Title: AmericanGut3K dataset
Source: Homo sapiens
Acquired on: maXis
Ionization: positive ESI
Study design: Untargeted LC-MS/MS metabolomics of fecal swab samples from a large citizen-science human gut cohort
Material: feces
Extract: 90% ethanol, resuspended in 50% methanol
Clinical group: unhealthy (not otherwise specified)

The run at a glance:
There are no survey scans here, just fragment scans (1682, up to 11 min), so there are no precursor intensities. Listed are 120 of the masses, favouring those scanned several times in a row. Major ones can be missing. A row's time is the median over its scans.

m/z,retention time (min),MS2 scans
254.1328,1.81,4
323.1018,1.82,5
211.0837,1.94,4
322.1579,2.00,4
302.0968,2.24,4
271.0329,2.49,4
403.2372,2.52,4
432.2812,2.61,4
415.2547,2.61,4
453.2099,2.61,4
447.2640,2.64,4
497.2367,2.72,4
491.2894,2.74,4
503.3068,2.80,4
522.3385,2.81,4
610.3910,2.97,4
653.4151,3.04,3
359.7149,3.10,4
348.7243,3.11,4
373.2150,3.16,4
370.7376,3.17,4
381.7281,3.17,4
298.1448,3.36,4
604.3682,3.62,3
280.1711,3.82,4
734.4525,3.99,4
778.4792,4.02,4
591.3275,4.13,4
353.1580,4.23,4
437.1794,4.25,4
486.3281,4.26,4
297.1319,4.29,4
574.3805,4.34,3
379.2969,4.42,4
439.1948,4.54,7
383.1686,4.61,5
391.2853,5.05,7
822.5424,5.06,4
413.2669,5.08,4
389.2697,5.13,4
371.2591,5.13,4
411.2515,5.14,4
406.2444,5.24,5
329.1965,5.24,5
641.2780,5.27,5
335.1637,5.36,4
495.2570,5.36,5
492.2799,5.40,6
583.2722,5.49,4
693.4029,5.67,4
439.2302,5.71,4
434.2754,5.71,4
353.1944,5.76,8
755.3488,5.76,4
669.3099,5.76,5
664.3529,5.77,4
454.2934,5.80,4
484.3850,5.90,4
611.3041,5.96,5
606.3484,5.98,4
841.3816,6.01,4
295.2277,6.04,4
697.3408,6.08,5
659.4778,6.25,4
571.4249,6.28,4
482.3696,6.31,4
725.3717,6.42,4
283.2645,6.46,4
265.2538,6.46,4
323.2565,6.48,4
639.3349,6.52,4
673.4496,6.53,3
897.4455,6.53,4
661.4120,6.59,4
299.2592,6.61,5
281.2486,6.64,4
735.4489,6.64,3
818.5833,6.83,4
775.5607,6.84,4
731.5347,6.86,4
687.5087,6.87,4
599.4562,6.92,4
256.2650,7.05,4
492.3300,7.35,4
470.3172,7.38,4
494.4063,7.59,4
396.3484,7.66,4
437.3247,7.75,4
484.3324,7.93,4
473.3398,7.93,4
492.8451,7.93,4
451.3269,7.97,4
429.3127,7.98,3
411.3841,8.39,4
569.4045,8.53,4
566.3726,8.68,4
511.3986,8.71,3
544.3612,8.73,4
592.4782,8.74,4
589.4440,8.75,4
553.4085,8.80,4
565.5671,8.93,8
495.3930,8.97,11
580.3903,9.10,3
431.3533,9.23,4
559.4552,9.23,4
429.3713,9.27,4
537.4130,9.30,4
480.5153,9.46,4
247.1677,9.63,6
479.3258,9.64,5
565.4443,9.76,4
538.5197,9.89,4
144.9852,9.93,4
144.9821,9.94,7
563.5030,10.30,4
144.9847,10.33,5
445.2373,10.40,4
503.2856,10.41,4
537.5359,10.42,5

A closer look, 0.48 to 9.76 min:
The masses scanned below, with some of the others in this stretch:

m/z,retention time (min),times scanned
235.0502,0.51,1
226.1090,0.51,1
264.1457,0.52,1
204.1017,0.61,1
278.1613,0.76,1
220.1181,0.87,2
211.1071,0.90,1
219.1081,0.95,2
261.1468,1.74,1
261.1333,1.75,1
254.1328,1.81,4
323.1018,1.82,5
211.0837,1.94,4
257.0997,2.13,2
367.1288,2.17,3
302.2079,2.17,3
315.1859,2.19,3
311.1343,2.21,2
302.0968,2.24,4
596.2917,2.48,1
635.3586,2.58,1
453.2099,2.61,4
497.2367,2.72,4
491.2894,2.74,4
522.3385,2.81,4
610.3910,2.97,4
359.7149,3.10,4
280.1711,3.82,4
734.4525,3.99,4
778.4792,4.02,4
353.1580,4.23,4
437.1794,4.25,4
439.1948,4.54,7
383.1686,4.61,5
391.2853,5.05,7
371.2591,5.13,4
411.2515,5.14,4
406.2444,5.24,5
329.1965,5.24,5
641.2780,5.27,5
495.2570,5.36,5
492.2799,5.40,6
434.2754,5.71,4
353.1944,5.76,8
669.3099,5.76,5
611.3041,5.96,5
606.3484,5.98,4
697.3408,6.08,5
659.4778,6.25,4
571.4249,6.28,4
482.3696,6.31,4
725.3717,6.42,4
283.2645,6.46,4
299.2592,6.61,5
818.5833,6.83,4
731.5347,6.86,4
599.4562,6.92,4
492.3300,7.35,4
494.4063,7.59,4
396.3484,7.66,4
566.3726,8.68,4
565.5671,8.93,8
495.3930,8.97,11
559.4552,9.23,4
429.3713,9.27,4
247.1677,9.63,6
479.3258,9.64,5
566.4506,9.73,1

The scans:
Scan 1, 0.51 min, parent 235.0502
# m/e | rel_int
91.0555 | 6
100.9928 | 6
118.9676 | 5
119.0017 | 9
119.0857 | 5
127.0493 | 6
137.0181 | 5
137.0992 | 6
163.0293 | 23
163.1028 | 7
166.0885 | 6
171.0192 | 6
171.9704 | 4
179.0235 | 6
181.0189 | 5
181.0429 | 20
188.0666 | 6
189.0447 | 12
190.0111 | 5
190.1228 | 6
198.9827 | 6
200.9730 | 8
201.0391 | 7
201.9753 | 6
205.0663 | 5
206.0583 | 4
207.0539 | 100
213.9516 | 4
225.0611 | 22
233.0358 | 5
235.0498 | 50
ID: Reads as metal adduct ion. (p = 0.86)

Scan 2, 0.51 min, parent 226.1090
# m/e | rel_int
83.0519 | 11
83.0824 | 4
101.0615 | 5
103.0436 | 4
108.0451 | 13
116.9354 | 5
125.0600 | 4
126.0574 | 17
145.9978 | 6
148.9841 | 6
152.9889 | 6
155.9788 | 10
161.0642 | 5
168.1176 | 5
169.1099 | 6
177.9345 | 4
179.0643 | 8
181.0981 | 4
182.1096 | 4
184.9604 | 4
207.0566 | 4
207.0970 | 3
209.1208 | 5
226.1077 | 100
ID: Tentative composition C11H16NO4+. A better scan would help confirm this.

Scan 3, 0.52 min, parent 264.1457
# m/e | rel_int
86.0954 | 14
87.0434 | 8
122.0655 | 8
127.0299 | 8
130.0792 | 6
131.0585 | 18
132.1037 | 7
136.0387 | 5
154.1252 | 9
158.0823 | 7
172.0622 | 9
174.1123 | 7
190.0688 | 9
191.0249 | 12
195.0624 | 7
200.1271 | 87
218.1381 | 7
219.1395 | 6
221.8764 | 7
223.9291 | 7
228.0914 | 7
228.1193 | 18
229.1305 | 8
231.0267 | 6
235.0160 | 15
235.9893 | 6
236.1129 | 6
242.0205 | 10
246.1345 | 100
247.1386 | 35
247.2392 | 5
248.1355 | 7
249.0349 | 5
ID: Composition C11H22NO6+; not identified further. A better scan would help confirm this.

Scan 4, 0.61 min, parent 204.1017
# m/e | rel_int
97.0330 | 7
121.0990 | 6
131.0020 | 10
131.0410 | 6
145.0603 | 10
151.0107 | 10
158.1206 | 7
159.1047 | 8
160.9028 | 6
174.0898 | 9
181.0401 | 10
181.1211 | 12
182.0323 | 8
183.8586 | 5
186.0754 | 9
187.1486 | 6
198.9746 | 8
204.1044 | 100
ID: Tentative composition C12H14NO2+.

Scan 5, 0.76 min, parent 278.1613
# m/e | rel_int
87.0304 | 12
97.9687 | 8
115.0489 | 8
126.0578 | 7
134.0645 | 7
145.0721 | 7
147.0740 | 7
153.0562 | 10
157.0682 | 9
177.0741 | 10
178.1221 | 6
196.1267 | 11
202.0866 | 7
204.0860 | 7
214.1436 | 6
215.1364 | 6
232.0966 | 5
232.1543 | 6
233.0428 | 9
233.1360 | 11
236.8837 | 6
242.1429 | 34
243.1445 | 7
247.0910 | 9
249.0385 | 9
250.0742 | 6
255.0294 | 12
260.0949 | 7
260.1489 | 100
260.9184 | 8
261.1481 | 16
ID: Neutral losses: 2 H2O to 242.1429. Tentative composition C12H24NO6+. A better scan would help confirm this.

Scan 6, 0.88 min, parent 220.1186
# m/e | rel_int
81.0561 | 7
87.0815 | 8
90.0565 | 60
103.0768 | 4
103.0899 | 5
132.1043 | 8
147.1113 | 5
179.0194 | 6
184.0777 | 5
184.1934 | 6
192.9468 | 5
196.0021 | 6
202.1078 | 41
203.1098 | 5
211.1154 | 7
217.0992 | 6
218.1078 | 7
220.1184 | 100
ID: [M+H]+ of C9H17NO5; a weak lead is pantothenic acid, CC(C)(CO)C(O)C(=O)NCCC(=O)O or something close to it. (p = 0.60).
Possible structures for C9H17NO5 [M+H]+ (probability):
pantothenic acid, CC(C)(CO)C(O)C(=O)NCCC(=O)O 0.39
not listed 0.61

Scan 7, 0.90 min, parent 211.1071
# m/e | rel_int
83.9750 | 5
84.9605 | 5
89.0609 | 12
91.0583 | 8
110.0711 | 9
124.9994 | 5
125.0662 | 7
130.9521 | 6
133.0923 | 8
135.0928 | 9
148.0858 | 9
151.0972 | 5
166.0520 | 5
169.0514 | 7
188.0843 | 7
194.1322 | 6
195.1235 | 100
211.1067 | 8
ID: Fragments with one fitting formula: 135.0928 C8H11N2+, 89.0609 C4H9O2+. No confident formula. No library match.

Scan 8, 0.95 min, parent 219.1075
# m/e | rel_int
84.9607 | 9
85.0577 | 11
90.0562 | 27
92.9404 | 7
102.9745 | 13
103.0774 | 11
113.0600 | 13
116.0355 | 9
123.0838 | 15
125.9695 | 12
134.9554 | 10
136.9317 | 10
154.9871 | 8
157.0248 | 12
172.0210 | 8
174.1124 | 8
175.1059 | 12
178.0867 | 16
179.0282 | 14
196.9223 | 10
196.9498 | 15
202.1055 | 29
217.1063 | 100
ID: Fragments with one fitting formula: 90.0562 C3H8NO2+. No confident formula. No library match.

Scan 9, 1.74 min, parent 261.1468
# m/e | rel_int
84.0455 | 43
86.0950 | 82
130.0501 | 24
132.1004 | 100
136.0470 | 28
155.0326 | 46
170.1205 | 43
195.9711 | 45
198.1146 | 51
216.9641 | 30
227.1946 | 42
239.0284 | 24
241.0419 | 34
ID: Fragments with one fitting formula: 84.0455 C4H6NO+. Possible markers: 84.0455 (glutamate or glutamine fragment). No confident formula. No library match.

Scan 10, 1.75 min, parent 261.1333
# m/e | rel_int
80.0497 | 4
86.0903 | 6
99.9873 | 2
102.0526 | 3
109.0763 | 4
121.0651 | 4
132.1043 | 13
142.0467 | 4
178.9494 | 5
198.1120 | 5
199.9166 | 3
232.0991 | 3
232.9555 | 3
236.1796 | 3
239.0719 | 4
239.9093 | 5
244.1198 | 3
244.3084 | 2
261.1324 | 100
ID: Fragments with one fitting formula: 109.0763 C6H9N2+, 80.0497 C5H6N+. No confident formula. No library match.

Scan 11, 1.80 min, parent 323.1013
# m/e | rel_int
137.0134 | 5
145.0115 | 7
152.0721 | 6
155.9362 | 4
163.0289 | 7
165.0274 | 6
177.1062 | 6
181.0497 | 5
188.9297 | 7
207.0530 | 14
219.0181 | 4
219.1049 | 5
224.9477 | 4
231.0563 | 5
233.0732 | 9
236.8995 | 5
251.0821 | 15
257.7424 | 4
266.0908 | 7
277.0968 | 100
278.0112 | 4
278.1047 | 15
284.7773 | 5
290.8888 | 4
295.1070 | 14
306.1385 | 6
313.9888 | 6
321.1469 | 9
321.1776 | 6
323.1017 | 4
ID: Neutral losses: CH2O2 to 277.0968. Tentative composition C18H15N2O4+. A better scan would help confirm this.

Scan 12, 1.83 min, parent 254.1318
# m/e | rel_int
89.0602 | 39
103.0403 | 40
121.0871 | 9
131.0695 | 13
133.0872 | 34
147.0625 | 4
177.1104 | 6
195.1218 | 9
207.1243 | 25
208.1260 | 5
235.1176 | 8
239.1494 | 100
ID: No confident formula. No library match.

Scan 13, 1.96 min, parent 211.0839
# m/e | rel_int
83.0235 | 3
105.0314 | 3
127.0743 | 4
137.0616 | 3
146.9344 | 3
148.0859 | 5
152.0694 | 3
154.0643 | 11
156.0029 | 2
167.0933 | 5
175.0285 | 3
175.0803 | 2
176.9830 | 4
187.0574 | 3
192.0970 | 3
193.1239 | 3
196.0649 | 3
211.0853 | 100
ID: Composition C8H11N4O3+; not identified further. A better scan would help confirm this.

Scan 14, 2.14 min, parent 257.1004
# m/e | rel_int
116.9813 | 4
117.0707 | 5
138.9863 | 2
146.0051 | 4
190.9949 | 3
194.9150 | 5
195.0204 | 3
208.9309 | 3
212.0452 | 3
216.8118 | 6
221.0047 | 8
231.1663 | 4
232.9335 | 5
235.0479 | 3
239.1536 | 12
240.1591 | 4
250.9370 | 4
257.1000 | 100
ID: Neutral losses: C2H7N to 212.0452. Fragments with one fitting formula: 117.0707 C9H9+. No confident formula. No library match.

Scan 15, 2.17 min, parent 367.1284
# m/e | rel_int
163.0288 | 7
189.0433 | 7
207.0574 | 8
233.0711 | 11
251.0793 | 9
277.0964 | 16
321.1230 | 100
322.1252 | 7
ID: Tentative composition C20H19N2O5+. A better scan would help confirm this.

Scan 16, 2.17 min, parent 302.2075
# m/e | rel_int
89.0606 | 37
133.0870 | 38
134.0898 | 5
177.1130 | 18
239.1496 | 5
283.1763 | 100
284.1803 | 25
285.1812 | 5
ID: Probably not a sample metabolite as such: magnesium adduct ion, MgC16H31O2Na+. (p = 0.53)

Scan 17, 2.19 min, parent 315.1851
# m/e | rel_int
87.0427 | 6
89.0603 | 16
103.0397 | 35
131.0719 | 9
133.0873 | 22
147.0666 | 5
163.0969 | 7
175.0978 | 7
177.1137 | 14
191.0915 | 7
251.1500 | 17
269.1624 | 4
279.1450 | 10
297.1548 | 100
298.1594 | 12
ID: Probably not a sample metabolite as such: magnesium adduct ion, MgC15H31O3S+. (p = 0.50)

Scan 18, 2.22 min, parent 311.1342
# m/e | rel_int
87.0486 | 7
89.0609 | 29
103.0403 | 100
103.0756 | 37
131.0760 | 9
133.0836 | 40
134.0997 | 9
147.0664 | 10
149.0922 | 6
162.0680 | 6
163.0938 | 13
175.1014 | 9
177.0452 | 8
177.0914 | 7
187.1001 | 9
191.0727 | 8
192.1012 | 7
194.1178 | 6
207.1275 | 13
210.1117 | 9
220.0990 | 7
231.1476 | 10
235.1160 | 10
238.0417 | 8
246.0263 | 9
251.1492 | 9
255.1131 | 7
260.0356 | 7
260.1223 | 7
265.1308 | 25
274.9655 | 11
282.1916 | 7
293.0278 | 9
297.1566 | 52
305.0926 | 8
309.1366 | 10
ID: Neutral losses: CH2O2 to 265.1308. Assigned product ions: 103.0756 C5H11O2+, 103.0403 C4H7O3+. Ion C12H23O9+, likely [M+H]+ of C12H22O9; structure open. (p = 0.79).
Possible structures for C12H22O9 [M+H]+ (probability):
COC(=O)OCCOCCOCCOCCOC(=O)OC 0.20
not listed 0.80

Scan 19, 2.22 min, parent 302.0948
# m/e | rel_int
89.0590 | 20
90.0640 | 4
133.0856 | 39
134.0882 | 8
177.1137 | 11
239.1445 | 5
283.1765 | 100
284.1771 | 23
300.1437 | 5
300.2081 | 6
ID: Composition C15H16N3O2S+; not identified further. A better scan would help confirm this. Some main peaks are unassigned, so the spectrum may be mixed.

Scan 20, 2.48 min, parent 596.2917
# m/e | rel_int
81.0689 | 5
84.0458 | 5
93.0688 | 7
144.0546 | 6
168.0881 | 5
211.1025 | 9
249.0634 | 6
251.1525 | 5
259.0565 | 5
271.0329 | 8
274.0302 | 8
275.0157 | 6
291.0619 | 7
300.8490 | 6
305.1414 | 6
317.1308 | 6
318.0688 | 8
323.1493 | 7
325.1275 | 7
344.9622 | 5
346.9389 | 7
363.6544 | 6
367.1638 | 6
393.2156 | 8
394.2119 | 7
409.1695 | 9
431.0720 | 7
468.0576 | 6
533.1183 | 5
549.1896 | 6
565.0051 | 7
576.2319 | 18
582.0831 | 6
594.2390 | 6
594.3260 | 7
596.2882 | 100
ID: Neutral losses: C8H13NO5 to 393.2156. Fragments with one fitting formula: 84.0458 C4H6NO+. Possible markers: 84.0458 (glutamate or glutamine fragment). No confident formula. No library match.

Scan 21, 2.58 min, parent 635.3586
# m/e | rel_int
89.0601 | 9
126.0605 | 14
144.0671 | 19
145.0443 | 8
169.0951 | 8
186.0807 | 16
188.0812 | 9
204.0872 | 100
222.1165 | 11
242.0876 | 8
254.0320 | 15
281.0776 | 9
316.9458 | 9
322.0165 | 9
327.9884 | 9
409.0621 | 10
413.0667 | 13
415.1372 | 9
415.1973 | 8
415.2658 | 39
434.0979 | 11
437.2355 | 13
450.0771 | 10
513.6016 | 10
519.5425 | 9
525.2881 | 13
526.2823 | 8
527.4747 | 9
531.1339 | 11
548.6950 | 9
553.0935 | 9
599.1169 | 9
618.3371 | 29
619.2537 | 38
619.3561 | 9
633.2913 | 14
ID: Neutral losses: NH3 to 618.3371. Fragments with one fitting formula: 144.0671 C6H10NO3+, 89.0601 C4H9O2+. No confident formula. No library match.

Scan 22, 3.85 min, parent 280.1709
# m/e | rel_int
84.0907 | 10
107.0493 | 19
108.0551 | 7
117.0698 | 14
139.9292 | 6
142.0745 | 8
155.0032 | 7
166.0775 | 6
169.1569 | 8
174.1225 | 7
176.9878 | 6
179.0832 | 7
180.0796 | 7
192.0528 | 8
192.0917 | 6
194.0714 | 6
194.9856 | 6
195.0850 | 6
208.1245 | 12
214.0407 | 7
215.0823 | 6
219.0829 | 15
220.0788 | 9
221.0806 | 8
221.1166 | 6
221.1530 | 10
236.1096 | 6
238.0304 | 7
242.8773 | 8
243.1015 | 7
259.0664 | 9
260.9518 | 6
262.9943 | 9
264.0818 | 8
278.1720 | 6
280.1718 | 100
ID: [M+H]+ of C19H21NO; best candidate, uncertain: Doxepin, CN(C)CCC=C1c2ccccc2COc2ccccc21.

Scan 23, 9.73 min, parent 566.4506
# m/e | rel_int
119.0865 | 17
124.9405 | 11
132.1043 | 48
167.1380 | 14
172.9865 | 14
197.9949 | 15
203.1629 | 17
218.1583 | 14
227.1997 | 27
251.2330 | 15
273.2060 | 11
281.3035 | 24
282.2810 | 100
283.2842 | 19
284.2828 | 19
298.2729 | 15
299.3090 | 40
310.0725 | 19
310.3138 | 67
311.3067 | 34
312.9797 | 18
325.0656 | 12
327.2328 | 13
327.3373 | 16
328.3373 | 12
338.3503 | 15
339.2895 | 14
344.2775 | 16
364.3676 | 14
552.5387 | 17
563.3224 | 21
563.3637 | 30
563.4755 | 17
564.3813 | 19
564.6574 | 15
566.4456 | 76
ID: Fragments with one fitting formula: 119.0865 C9H11+. No confident formula. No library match.

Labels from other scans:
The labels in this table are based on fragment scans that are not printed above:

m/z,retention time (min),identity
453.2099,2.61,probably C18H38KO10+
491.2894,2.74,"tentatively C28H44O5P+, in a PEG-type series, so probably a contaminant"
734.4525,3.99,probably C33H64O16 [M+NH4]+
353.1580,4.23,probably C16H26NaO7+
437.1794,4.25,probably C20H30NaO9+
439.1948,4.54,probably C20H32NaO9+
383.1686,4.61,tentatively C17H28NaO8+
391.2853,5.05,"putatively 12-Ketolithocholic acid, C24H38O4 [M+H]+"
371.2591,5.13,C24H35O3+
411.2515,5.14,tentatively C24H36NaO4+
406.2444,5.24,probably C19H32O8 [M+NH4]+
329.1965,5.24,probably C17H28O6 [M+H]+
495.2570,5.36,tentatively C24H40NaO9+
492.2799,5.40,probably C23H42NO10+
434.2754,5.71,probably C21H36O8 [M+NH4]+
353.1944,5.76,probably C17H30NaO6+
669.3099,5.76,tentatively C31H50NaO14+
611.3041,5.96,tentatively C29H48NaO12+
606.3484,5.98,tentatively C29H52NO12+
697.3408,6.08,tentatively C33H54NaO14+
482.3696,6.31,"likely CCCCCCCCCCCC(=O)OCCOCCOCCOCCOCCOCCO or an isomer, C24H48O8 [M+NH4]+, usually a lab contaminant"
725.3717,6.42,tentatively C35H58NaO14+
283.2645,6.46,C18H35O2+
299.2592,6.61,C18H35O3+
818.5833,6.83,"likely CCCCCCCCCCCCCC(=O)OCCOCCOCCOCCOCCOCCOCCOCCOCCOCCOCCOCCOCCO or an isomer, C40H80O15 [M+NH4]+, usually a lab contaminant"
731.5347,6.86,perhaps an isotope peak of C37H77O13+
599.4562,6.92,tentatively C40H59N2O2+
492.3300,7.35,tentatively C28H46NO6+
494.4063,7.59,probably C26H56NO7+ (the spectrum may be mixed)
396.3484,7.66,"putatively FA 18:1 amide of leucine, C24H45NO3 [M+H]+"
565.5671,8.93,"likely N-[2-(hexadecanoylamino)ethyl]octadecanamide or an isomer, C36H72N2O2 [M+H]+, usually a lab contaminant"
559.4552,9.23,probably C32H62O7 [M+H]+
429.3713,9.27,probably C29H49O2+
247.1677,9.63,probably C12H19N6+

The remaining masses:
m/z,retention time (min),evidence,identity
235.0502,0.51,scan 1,probably a metal adduct ion
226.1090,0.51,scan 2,tentatively C11H16NO4+
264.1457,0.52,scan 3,probably C11H22NO6+
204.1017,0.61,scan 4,tentatively C12H14NO2+
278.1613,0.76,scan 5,tentatively C12H24NO6+
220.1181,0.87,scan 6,"tentatively pantothenic acid or an isomer, C9H17NO5 [M+H]+"
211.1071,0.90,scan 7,unassigned
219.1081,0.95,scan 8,unassigned
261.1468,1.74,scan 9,unassigned
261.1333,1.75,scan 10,unassigned
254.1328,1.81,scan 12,unassigned
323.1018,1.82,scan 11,tentatively C18H15N2O4+
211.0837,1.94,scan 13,probably C8H11N4O3+
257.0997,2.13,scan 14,unassigned
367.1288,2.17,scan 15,tentatively C20H19N2O5+
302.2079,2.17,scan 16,probably a magnesium adduct ion
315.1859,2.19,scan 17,"probably a magnesium adduct ion, in a PEG-type series, so probably a contaminant"
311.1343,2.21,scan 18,probably C12H22O9 [M+H]+
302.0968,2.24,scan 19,probably C15H16N3O2S+ (the spectrum may be mixed)
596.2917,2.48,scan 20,unassigned
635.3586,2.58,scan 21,unassigned
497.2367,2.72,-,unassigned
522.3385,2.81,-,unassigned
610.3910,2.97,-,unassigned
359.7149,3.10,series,"likely an ethoxylated polymer, in a series 44.026 Da apart in neutral mass"
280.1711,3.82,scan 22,"tentatively Doxepin, C19H21NO [M+H]+"
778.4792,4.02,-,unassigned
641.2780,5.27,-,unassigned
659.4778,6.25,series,"likely an ethoxylated polymer, in a series 44.026 Da apart in neutral mass"
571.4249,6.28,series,"likely an ethoxylated polymer, in a series 44.026 Da apart in neutral mass"
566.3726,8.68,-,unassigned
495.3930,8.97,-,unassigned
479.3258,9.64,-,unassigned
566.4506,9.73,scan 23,unassigned